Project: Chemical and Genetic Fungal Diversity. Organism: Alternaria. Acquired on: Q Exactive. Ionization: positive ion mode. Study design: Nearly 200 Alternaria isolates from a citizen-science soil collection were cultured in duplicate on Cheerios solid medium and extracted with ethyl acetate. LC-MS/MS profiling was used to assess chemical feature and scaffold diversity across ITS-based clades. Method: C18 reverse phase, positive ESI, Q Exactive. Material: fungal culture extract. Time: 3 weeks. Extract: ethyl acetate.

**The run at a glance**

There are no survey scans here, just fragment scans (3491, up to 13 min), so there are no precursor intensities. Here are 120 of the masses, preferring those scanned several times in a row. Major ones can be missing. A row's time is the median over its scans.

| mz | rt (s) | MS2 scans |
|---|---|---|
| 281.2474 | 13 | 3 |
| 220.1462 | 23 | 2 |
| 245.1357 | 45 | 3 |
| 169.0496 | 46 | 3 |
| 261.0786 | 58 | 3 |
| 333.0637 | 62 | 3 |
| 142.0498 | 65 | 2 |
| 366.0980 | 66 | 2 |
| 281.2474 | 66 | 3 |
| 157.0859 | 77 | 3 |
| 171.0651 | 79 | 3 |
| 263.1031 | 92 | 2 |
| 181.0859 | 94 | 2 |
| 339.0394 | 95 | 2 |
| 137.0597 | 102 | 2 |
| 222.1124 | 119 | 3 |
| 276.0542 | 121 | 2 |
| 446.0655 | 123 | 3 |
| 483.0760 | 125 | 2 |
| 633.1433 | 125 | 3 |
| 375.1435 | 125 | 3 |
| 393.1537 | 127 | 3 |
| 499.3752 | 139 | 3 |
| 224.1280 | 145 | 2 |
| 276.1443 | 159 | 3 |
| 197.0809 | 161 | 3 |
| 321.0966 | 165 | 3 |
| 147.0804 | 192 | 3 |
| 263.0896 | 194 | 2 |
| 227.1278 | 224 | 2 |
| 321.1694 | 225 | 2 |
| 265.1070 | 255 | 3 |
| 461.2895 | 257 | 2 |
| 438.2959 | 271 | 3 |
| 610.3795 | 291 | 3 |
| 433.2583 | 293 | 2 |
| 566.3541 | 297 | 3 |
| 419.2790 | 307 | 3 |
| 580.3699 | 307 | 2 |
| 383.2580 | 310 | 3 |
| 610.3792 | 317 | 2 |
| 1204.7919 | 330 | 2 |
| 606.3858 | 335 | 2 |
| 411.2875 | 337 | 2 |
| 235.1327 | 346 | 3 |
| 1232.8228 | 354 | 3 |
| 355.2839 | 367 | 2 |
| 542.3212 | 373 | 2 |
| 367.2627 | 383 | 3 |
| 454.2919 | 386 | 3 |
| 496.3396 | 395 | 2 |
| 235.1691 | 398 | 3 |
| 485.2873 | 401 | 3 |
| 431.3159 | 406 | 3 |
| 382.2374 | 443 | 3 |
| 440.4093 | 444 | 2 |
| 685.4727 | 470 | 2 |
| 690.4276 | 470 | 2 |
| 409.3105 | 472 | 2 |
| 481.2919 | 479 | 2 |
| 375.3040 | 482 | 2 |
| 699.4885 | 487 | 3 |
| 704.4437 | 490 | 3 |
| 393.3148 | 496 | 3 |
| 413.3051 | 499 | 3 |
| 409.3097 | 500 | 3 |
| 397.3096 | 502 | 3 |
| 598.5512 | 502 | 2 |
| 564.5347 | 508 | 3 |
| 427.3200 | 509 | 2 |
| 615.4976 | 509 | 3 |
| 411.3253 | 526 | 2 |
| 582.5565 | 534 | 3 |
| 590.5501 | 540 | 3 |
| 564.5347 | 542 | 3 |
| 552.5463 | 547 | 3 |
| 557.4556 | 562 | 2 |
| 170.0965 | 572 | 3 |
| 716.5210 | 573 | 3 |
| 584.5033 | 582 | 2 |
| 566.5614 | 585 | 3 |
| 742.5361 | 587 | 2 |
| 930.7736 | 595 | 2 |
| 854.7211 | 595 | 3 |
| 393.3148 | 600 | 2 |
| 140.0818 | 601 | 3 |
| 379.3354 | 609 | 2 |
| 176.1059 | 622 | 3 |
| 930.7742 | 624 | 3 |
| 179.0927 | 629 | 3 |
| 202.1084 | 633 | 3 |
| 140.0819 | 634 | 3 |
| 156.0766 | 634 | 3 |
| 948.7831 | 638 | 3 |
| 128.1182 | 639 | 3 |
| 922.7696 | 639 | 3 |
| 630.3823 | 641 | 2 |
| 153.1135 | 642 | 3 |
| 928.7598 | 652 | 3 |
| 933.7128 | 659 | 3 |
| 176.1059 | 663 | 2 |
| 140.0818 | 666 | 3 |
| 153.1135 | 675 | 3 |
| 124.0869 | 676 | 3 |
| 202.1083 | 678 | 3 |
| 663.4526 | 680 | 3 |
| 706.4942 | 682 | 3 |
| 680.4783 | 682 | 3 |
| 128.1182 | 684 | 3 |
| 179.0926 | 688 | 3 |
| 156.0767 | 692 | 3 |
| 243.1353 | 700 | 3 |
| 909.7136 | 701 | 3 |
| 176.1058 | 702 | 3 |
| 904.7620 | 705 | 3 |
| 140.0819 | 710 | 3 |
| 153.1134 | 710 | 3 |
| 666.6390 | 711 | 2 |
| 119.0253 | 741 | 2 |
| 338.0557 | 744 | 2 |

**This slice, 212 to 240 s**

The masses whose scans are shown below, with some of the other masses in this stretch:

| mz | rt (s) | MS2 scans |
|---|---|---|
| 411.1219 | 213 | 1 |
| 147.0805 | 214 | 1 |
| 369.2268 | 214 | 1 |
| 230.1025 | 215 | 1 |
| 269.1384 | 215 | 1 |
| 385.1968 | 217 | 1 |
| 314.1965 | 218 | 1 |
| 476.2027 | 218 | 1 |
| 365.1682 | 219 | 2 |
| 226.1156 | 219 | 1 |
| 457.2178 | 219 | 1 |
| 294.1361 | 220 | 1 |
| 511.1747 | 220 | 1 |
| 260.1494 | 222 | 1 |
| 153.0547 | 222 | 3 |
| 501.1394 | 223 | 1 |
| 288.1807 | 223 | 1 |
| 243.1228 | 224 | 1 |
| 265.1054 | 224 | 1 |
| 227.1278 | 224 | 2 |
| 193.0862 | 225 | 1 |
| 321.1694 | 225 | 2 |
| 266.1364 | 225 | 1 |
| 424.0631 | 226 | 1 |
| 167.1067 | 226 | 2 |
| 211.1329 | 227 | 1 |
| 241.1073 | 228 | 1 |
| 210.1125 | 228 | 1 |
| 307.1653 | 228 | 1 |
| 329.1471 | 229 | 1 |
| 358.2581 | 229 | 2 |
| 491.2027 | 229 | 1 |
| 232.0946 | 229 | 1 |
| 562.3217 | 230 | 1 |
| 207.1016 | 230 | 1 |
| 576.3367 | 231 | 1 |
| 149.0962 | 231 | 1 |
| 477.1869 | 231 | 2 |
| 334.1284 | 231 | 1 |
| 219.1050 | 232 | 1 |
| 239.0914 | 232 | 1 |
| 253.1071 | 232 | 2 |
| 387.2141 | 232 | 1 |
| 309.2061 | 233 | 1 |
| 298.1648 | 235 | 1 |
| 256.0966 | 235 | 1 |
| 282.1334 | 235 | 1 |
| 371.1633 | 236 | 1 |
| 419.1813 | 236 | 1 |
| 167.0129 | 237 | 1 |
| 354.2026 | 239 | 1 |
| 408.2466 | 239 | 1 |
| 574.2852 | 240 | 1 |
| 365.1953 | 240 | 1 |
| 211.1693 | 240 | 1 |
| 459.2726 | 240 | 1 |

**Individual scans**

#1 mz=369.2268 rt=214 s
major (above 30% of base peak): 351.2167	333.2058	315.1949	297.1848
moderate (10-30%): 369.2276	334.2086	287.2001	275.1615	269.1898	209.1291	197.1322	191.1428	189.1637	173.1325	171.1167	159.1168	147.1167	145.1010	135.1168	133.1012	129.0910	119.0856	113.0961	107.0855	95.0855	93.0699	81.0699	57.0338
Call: The ion is C20H33O6+. Confidence 0.99.
Assigned peaks: 57.0338 C3H5O+; 81.0699 C6H9+; 93.0699 C7H9+; 95.0855 C7H11+; 107.0855 C8H11+; 113.0961 C7H13O+; 119.0856 C9H11+; 129.0910 C7H13O2+; 133.1012 C10H13+; 135.1168 C10H15+; 145.1010 C11H13+; 147.1167 C11H15+; 159.1168 C12H15+; 171.1167 C13H15+; 173.1325 C13H17+; 189.1637 C14H21+; 191.1428 C13H19O+; 197.1322 C15H17+; 269.1898 C19H25O+; 287.2001 C19H27O2+; 297.1848 C20H25O2+; 315.1949 C20H27O3+ (3 H2O lost); 333.2058 C20H29O4+ (2 H2O lost); 351.2167 C20H31O5+ (H2O lost); 369.2276 precursor

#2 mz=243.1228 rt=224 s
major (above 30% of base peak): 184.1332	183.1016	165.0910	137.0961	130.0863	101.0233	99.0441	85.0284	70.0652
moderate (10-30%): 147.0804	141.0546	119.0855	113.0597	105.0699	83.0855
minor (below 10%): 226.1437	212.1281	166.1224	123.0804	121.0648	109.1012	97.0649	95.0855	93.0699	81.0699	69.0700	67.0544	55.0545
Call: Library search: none. Formula: undetermined. Mass differences fit C2H4O2 to 183.1016. By mass alone: 166.1224 C10H16NO+, 141.0546 C7H9O3+, 137.0961 C9H13O+, 123.0804 C8H11O+, 121.0648 C8H9O+, 119.0855 C9H11+, 113.0597 C6H9O2+, 109.1012 C8H13+, 105.0699 C8H9+, 101.0233 C4H5O3+, 99.0441 C5H7O2+, 95.0855 C7H11+, 93.0699 C7H9+, 85.0284 C4H5O2+, 83.0855 C6H11+, 81.0699 C6H9+, 70.0652 C4H8N+, 69.0700 C5H9+, 67.0544 C5H7+, 55.0545 C4H7+. Possible markers: 70.0652 (proline immonium).

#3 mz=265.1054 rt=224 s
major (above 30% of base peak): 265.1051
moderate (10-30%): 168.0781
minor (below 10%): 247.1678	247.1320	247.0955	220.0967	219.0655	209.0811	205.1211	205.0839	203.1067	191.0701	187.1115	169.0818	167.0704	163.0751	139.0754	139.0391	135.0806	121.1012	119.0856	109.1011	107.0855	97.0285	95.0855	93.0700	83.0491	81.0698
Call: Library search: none. Formula: undetermined. By mass alone: 167.0704 C9H11O3+, 139.0754 C8H11O2+, 139.0391 C7H7O3+.

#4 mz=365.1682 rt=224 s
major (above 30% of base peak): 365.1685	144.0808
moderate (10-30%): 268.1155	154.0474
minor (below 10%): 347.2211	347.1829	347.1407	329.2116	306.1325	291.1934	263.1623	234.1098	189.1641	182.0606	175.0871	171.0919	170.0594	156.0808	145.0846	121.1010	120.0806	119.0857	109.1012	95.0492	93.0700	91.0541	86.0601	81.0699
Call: Likely formula C16H26N2O6 ([M+Na]+, ion C16H26N2NaO6+). Confidence 0.76.
Assigned peaks: 81.0699 C6H9+; 86.0601 C4H8NO+; 91.0541 C7H7+; 93.0700 C7H9+; 95.0492 C6H7O+; 109.1012 C8H13+; 119.0857 C9H11+; 120.0806 C8H10N+; 121.1010 C9H13+; 144.0808 C10H10N+; 154.0474 C5H9NNaO3+; 156.0808 C11H10N+; 170.0594 C11H8NO+; 171.0919 C11H11N2+; 175.0871 C10H11N2O+; 182.0606 C12H8NO+; 189.1641 C14H21+; 234.1098 C11H17NNaO3+; 263.1623 C14H24NaO3+; 268.1155 C11H19NNaO5+ (C5H7NO lost); 306.1325 C16H20NO5+; 365.1685 precursor

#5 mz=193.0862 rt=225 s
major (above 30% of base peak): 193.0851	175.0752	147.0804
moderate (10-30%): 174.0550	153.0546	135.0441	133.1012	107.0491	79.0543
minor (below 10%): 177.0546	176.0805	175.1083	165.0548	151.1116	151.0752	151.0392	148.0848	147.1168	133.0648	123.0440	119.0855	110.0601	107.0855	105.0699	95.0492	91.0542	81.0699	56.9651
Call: The ion is C11H13O3+. A better scan would help confirm this. Confidence 0.98.
Assigned peaks: 79.0543 C6H7+; 91.0542 C7H7+; 105.0699 C8H9+ (C3H4O3 lost); 107.0491 C7H7O+ (C4H6O2 lost); 107.0855 C8H11+ (C3H2O3 lost); 119.0855 C9H11+ (C2H2O3 lost); 123.0440 C7H7O2+ (C4H6O lost); 135.0441 C8H7O2+ (C3H6O lost); 147.0804 C10H11O+ (CH2O2 lost); 153.0546 C8H9O3+ (C3H4 lost); 175.0752 C11H11O2+ (H2O lost); 193.0851 precursor

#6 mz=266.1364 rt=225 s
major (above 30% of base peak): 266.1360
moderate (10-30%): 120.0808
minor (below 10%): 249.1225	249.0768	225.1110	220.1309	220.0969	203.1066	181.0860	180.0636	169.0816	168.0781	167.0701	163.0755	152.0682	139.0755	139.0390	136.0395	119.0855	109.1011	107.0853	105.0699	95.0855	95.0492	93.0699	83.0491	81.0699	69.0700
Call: Likely formula C12H21NO4 ([M+Na]+, ion C12H21NNaO4+). Another ion of the same compound would help confirm this. Confidence 0.74.
Assigned peaks: 81.0699 C6H9+; 83.0491 C5H7O+; 95.0855 C7H11+; 120.0808 C8H10N+; 139.0390 C7H7O3+; 139.0755 C8H11O2+; 152.0682 C6H11NNaO2+; 266.1360 precursor

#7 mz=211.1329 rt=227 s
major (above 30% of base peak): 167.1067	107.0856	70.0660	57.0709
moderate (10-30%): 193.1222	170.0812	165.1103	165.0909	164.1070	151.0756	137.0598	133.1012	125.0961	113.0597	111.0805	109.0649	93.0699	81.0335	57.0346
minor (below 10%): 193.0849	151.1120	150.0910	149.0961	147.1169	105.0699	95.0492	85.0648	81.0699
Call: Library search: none. Formula: undetermined. Mass differences fit H2O to 193.1222, C2H6O to 165.0909. By mass alone: 167.1067 C10H15O2+, 164.1070 C10H14NO+, 151.1120 C10H15O+, 151.0756 C9H11O2+, 150.0910 C9H12NO+, 149.0961 C10H13O+, 147.1169 C11H15+, 137.0598 C8H9O2+, 133.1012 C10H13+, 125.0961 C8H13O+, 113.0597 C6H9O2+, 111.0805 C7H11O+, 109.0649 C7H9O+, 107.0856 C8H11+, 105.0699 C8H9+, 95.0492 C6H7O+, 93.0699 C7H9+, 85.0648 C5H9O+, 81.0699 C6H9+, 81.0335 C5H5O+.

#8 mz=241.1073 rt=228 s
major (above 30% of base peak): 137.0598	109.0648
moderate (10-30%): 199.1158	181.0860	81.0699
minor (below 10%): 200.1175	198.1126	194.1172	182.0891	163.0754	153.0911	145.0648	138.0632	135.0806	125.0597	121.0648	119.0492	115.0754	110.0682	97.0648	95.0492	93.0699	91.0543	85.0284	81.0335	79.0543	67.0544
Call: Likely formula C12H16O5 ([M+H]+, ion C12H17O5+). Confidence 0.76.
Assigned peaks: 67.0544 C5H7+; 79.0543 C6H7+; 81.0699 C6H9+; 85.0284 C4H5O2+; 93.0699 C7H9+; 95.0492 C6H7O+; 109.0648 C7H9O+; 119.0492 C8H7O+; 121.0648 C8H9O+; 135.0806 C9H11O+; 137.0598 C8H9O2+; 163.0754 C10H11O2+ (C2H6O3 lost); 181.0860 C10H13O3+ (C2H4O2 lost)

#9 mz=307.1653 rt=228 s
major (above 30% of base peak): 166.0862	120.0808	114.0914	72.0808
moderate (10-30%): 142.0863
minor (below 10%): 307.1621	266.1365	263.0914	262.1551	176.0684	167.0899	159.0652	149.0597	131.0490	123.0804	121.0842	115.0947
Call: [M+H]+ of C16H22N2O4; a weak lead is Acetyl-valyl-phenylalanine, CC(=O)NC(C(=O)NC(Cc1ccccc1)C(=O)O)C(C)C or something close to it. Confidence 0.55. Class: Carboxylic acids and derivatives.
Assigned peaks: 72.0808 C4H10N+; 114.0914 C6H12NO+; 120.0808 C8H10N+; 142.0863 C7H12NO2+; 166.0862 C9H12NO2+; 307.1621 precursor

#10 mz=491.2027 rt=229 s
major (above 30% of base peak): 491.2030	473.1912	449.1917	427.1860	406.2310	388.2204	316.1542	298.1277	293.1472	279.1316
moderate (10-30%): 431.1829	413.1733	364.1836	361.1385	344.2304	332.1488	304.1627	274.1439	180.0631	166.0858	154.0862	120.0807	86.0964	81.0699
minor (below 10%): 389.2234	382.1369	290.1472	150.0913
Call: Best ion formula, uncertain: C24H31N2O9+. Confidence 0.56.
Assigned peaks: 81.0699 C6H9+; 86.0964 C5H12N+; 120.0807 C8H10N+; 150.0913 C9H12NO+; 154.0862 C8H12NO2+; 166.0858 C9H12NO2+; 274.1439 C16H20NO3+; 298.1277 C14H20NO6+; 316.1542 C18H22NO4+; 332.1488 C18H22NO5+; 361.1385 C18H21N2O6+; 427.1860 C23H27N2O6+ (CH2O2 + H2O lost); 449.1917 C22H29N2O8+ (C2H2O lost); 473.1912 C24H29N2O8+ (H2O lost); 491.2030 precursor

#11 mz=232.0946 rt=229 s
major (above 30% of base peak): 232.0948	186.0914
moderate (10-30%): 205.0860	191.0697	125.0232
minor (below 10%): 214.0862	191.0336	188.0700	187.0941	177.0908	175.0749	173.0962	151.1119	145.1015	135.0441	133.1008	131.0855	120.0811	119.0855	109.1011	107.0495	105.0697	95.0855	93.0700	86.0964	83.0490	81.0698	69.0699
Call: The ion is C11H15NNaO3+. Another ion of the same compound would help confirm this.

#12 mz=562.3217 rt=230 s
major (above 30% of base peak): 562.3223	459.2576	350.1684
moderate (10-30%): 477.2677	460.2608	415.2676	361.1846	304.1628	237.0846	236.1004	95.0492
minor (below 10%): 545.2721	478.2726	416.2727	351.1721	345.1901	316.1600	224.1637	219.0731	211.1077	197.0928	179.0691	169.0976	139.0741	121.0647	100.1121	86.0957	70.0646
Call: Likely formula C26H45N5O7 ([M+Na]+, ion C26H45N5NaO7+). Confidence 0.81.
Assigned peaks: 95.0492 C6H7O+; 100.1121 C6H14N+; 121.0647 C8H9O+; 211.1077 C10H15N2O3+; 236.1004 C9H15N3NaO3+; 237.0846 C9H14N2NaO4+; 304.1628 C14H23N3NaO3+; 350.1684 C15H25N3NaO5+; 361.1846 C16H26N4NaO4+; 459.2576 C22H36N4NaO5+; 477.2677 C22H38N4NaO6+ (C4H7NO lost); 562.3223 precursor

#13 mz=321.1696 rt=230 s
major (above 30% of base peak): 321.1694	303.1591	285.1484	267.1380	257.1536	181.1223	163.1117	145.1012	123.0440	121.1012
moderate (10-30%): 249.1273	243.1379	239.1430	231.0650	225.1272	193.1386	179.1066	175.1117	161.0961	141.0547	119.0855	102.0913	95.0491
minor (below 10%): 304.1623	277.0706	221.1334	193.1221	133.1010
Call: Likely formula C18H24O5 ([M+H]+, ion C18H25O5+). Confidence 0.97.
Assigned peaks: 95.0491 C6H7O+; 119.0855 C9H11+; 121.1012 C9H13+; 123.0440 C7H7O2+; 133.1010 C10H13+; 141.0547 C7H9O3+; 145.1012 C11H13+; 161.0961 C11H13O+; 163.1117 C11H15O+; 175.1117 C12H15O+; 179.1066 C11H15O2+; 181.1223 C11H17O2+; 193.1221 C12H17O2+; 225.1272 C16H17O+; 239.1430 C17H19O+; 243.1379 C16H19O2+ (C2H6O3 lost); 249.1273 C18H17O+; 257.1536 C17H21O2+ (CH2O2 + H2O lost); 267.1380 C18H19O2+ (3 H2O lost); 285.1484 C18H21O3+ (2 H2O lost); 303.1591 C18H23O4+ (H2O lost); 321.1694 precursor
Ranked candidates for C18H24O5 [M+H]+: CC12CCC3C(CCC4(O)C(O)C(=O)C=CC34O)C1CCC2=O, p=4%; Tricycloalternarene L, CC(CCC(=O)O)C1=CCC2(C)OC3=C(CC12)C(=O)CCC3O, p=3%; Tricycloalternarene a, CC(CCC(=O)O)C1=CCC2(C)OC3=C(CC12)C(=O)C(O)CC3, p=3%; not listed, p=90%

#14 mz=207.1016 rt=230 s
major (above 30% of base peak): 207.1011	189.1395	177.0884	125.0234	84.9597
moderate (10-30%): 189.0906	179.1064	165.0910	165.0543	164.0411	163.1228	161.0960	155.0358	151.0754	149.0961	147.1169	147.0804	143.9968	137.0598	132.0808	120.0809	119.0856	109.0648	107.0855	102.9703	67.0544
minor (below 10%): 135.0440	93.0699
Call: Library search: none. Formula: undetermined. Mass differences fit CO to 179.1064, C2H2O to 165.0910, CH2O2 to 161.0960, C2H4O2 to 147.0804. By mass alone: 151.0754 C9H11O2+, 149.0961 C10H13O+, 147.1169 C11H15+, 137.0598 C8H9O2+, 132.0808 C9H10N+, 125.0234 C6H5O3+, 119.0856 C9H11+, 109.0648 C7H9O+, 107.0855 C8H11+, 93.0699 C7H9+, 67.0544 C5H7+.

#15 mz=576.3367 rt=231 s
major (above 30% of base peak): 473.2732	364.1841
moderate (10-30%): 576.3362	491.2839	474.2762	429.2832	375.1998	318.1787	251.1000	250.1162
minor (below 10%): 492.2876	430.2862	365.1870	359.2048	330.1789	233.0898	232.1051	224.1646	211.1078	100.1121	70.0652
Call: Likely formula C27H47N5O7 ([M+Na]+, ion C27H47N5NaO7+). Confidence 0.81.
Assigned peaks: 250.1162 C10H17N3NaO3+; 251.1000 C10H16N2NaO4+; 318.1787 C15H25N3NaO3+; 364.1841 C16H27N3NaO5+; 375.1998 C17H28N4NaO4+; 473.2732 C23H38N4NaO5+; 491.2839 C23H40N4NaO6+ (C4H7NO lost); 576.3362 precursor

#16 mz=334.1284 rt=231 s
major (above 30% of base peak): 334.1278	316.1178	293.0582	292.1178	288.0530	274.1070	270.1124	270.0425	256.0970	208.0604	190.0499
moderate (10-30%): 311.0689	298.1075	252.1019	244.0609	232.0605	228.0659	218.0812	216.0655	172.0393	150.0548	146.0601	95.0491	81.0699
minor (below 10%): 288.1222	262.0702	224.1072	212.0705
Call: Likely formula C17H19NO6 ([M+H]+, ion C17H20NO6+). Confidence 0.90.
Assigned peaks: 81.0699 C6H9+; 95.0491 C6H7O+; 146.0601 C9H8NO+; 150.0548 C8H8NO2+; 172.0393 C10H6NO2+; 190.0499 C10H8NO3+; 208.0604 C10H10NO4+; 212.0705 C13H10NO2+; 216.0655 C12H10NO3+; 218.0812 C12H12NO3+; 224.1072 C15H14NO+; 228.0659 C13H10NO3+; 232.0605 C12H10NO4+; 244.0609 C13H10NO4+ (C4H10O2 lost); 252.1019 C16H14NO2+; 256.0970 C15H14NO3+ (C2H6O3 lost); 262.0702 C13H12NO5+ (C4H8O lost); 270.1124 C16H16NO3+ (CH2O2 + H2O lost); 274.1070 C15H16NO4+ (C2H4O2 lost); 288.1222 C16H18NO4+ (CH2O2 lost); 292.1178 C15H18NO5+ (C2H2O lost); 298.1075 C17H16NO4+ (2 H2O lost); 316.1178 C17H18NO5+ (H2O lost); 334.1278 precursor

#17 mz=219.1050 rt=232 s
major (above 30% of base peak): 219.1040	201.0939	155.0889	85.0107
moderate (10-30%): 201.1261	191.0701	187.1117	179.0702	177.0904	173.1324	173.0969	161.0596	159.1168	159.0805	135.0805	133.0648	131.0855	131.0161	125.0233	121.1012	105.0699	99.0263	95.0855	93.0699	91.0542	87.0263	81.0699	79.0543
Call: Likely formula C10H18O3S ([M+H]+, ion C10H19O3S+). Confidence 0.86.
Assigned peaks: 79.0543 C6H7+; 81.0699 C6H9+; 85.0107 C4H5S+; 87.0263 C4H7S+; 91.0542 C7H7+; 93.0699 C7H9+; 95.0855 C7H11+; 99.0263 C5H7S+; 105.0699 C8H9+; 121.1012 C9H13+; 131.0161 C5H7O2S+ (C5H12O lost); 131.0855 C10H11+; 133.0648 C9H9O+; 135.0805 C9H11O+; 155.0889 C9H15S+ (CH2O2 + H2O lost); 201.0939 C10H17O2S+ (H2O lost); 219.1040 precursor

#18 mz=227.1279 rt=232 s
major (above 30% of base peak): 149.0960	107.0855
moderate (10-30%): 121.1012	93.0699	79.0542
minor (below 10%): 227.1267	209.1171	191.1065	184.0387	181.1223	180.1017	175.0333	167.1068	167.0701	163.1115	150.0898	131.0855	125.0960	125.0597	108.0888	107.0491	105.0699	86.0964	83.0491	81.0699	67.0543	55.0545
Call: The ion is C12H19O4+. Confidence 1.00.
Assigned peaks: 79.0542 C6H7+; 81.0699 C6H9+; 83.0491 C5H7O+; 93.0699 C7H9+; 105.0699 C8H9+; 107.0491 C7H7O+; 107.0855 C8H11+; 121.1012 C9H13+; 125.0597 C7H9O2+; 131.0855 C10H11+; 149.0960 C10H13O+ (C2H6O3 lost); 167.0701 C9H11O3+ (C3H8O lost); 167.1068 C10H15O2+ (C2H4O2 lost); 209.1171 C12H17O3+ (H2O lost); 227.1267 precursor

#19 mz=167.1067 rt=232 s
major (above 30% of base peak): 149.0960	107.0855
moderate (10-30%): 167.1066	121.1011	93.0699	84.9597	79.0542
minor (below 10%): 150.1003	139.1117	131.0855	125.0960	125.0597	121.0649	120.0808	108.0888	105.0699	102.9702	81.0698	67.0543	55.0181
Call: The ion is C10H15O2+. Confidence 1.00.
Assigned peaks: 79.0542 C6H7+ (C4H8O2 lost); 93.0699 C7H9+ (C3H6O2 lost); 105.0699 C8H9+ (C2H6O2 lost); 107.0855 C8H11+ (C2H4O2 lost); 121.1011 C9H13+ (CH2O2 lost); 131.0855 C10H11+ (2 H2O lost); 149.0960 C10H13O+ (H2O lost); 167.1066 precursor

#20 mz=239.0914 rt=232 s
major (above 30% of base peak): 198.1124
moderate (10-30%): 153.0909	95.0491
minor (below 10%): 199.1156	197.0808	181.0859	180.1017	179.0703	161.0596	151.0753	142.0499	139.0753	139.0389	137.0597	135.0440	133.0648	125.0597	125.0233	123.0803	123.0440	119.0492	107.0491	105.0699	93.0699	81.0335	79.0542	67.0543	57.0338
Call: Likely formula C12H14O5 ([M+H]+, ion C12H15O5+). Much of the strong signal is not assigned to this ion.

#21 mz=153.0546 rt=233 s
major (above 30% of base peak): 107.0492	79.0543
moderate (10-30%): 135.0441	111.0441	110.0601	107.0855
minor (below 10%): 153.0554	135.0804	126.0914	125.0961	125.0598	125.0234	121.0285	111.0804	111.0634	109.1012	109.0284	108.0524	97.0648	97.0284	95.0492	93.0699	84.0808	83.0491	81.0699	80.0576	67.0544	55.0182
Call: The ion is C8H9O3+. Confidence 1.00.
Assigned peaks: 55.0182 C3H3O+ (C5H6O2 lost); 67.0544 C5H7+ (C3H2O3 lost); 79.0543 C6H7+ (C2H2O3 lost); 81.0699 C6H9+ (C2O3 lost); 83.0491 C5H7O+ (C3H2O2 lost); 95.0492 C6H7O+ (C2H2O2 lost); 97.0648 C6H9O+ (C2O2 lost); 107.0492 C7H7O+ (CH2O2 lost); 109.0284 C6H5O2+ (C2H4O lost); 111.0441 C6H7O2+ (C2H2O lost); 125.0234 C6H5O3+ (C2H4 lost); 125.0598 C7H9O2+ (CO lost); 135.0441 C8H7O2+ (H2O lost); 153.0554 precursor

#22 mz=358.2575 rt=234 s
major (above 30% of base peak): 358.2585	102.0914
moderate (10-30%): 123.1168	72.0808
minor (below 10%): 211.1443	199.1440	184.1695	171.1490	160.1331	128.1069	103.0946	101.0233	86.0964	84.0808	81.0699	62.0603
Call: Best ion formula, uncertain: C19H36NO5+. Confidence 0.61.
Assigned peaks: 62.0603 C2H8NO+; 72.0808 C4H10N+; 81.0699 C6H9+; 86.0964 C5H12N+; 101.0233 C4H5O3+; 102.0914 C5H12NO+; 123.1168 C9H15+; 160.1331 C8H18NO2+; 358.2585 precursor
Ranked candidates for C19H35NO5 [M+H]+: CCCCOC(=O)CCC(=O)OC1CC(C)(C)N(CCO)C(C)(C)C1 (in silico), p=12%; not listed, p=88%

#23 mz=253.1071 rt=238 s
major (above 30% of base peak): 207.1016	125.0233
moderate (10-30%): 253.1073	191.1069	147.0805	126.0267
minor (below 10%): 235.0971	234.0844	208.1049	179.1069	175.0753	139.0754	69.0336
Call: The ion is C13H17O5+. Confidence 1.00.
Assigned peaks: 125.0233 C6H5O3+; 139.0754 C8H11O2+; 147.0805 C10H11O+; 175.0753 C11H11O2+ (C2H6O3 lost); 191.1069 C12H15O2+ (CH2O3 lost); 207.1016 C12H15O3+ (CH2O2 lost); 235.0971 C13H15O4+ (H2O lost); 253.1073 precursor

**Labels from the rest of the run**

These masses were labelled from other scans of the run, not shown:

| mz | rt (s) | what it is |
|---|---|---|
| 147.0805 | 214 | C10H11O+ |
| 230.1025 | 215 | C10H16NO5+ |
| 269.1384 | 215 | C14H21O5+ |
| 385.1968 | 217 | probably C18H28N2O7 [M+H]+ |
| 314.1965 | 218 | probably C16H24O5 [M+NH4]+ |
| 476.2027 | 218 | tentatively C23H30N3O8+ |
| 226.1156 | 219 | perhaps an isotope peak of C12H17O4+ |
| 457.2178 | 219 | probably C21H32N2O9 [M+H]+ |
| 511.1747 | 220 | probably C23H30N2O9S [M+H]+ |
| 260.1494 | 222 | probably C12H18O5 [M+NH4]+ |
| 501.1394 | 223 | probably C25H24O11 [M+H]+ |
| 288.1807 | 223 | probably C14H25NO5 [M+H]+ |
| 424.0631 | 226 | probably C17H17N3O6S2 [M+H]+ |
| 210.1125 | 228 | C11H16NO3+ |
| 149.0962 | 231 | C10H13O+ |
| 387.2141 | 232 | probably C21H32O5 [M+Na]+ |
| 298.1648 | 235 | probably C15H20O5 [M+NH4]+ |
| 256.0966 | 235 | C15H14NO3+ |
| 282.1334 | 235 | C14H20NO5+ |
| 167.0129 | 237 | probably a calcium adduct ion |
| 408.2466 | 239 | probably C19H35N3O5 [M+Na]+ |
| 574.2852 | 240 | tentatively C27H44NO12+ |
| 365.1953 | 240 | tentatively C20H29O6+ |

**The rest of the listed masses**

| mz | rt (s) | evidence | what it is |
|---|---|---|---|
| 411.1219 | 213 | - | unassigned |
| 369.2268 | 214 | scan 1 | C20H33O6+ |
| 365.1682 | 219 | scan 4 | probably C16H26N2O6 [M+Na]+ |
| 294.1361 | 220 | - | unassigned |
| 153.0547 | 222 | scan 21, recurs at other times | C8H9O3+ (perhaps background, or a peak's tail) |
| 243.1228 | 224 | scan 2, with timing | probably [M+H]+ of the molecule that gives 260.1494 (C12H18O5) |
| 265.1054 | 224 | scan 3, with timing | probably [M+Na]+ of the molecule that gives 260.1494 (C12H18O5) |
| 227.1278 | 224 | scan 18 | C12H19O4+ |
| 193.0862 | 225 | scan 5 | probably C11H13O3+ |
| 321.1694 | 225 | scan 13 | probably C18H24O5 [M+H]+ |
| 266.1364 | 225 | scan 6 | probably C12H21NO4 [M+Na]+ |
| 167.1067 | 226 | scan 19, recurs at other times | C10H15O2+ (perhaps background, or a peak's tail) |
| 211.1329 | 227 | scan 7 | unassigned |
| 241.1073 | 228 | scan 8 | probably C12H16O5 [M+H]+ |
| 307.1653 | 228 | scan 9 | tentatively Acetyl-valyl-phenylalanine or an isomer, C16H22N2O4 [M+H]+ |
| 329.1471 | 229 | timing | probably [M+Na]+ of the molecule that gives 307.1653 (tentatively Acetyl-valyl-phenylalanine or an isomer) |
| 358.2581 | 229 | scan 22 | tentatively C19H36NO5+ |
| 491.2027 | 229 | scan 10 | tentatively C24H31N2O9+ |
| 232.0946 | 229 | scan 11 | probably C11H15NNaO3+ |
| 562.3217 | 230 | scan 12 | probably C26H45N5O7 [M+Na]+ |
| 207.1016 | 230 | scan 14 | unassigned |
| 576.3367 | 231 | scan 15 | probably C27H47N5O7 [M+Na]+ |
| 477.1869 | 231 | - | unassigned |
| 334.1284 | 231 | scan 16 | probably C17H19NO6 [M+H]+ |
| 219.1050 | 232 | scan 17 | probably C10H18O3S [M+H]+ |
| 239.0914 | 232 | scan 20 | probably C12H14O5 [M+H]+ (the spectrum may be mixed) |
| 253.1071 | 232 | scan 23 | C13H17O5+ |
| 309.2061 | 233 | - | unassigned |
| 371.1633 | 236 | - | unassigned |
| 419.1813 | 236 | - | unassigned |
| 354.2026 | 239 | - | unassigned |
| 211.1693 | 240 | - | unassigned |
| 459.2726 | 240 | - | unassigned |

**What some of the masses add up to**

- At 222 s, 3 masses probably come from one molecule, C12H18O5: 260.1494 [M+NH4]+, 243.1228 [M+H]+ and 265.1054 [M+Na]+.
- At 228 s, 2 masses probably come from one molecule, tentatively Acetyl-valyl-phenylalanine or an isomer (C16H22N2O4): 307.1653 [M+H]+ and 329.1471 [M+Na]+.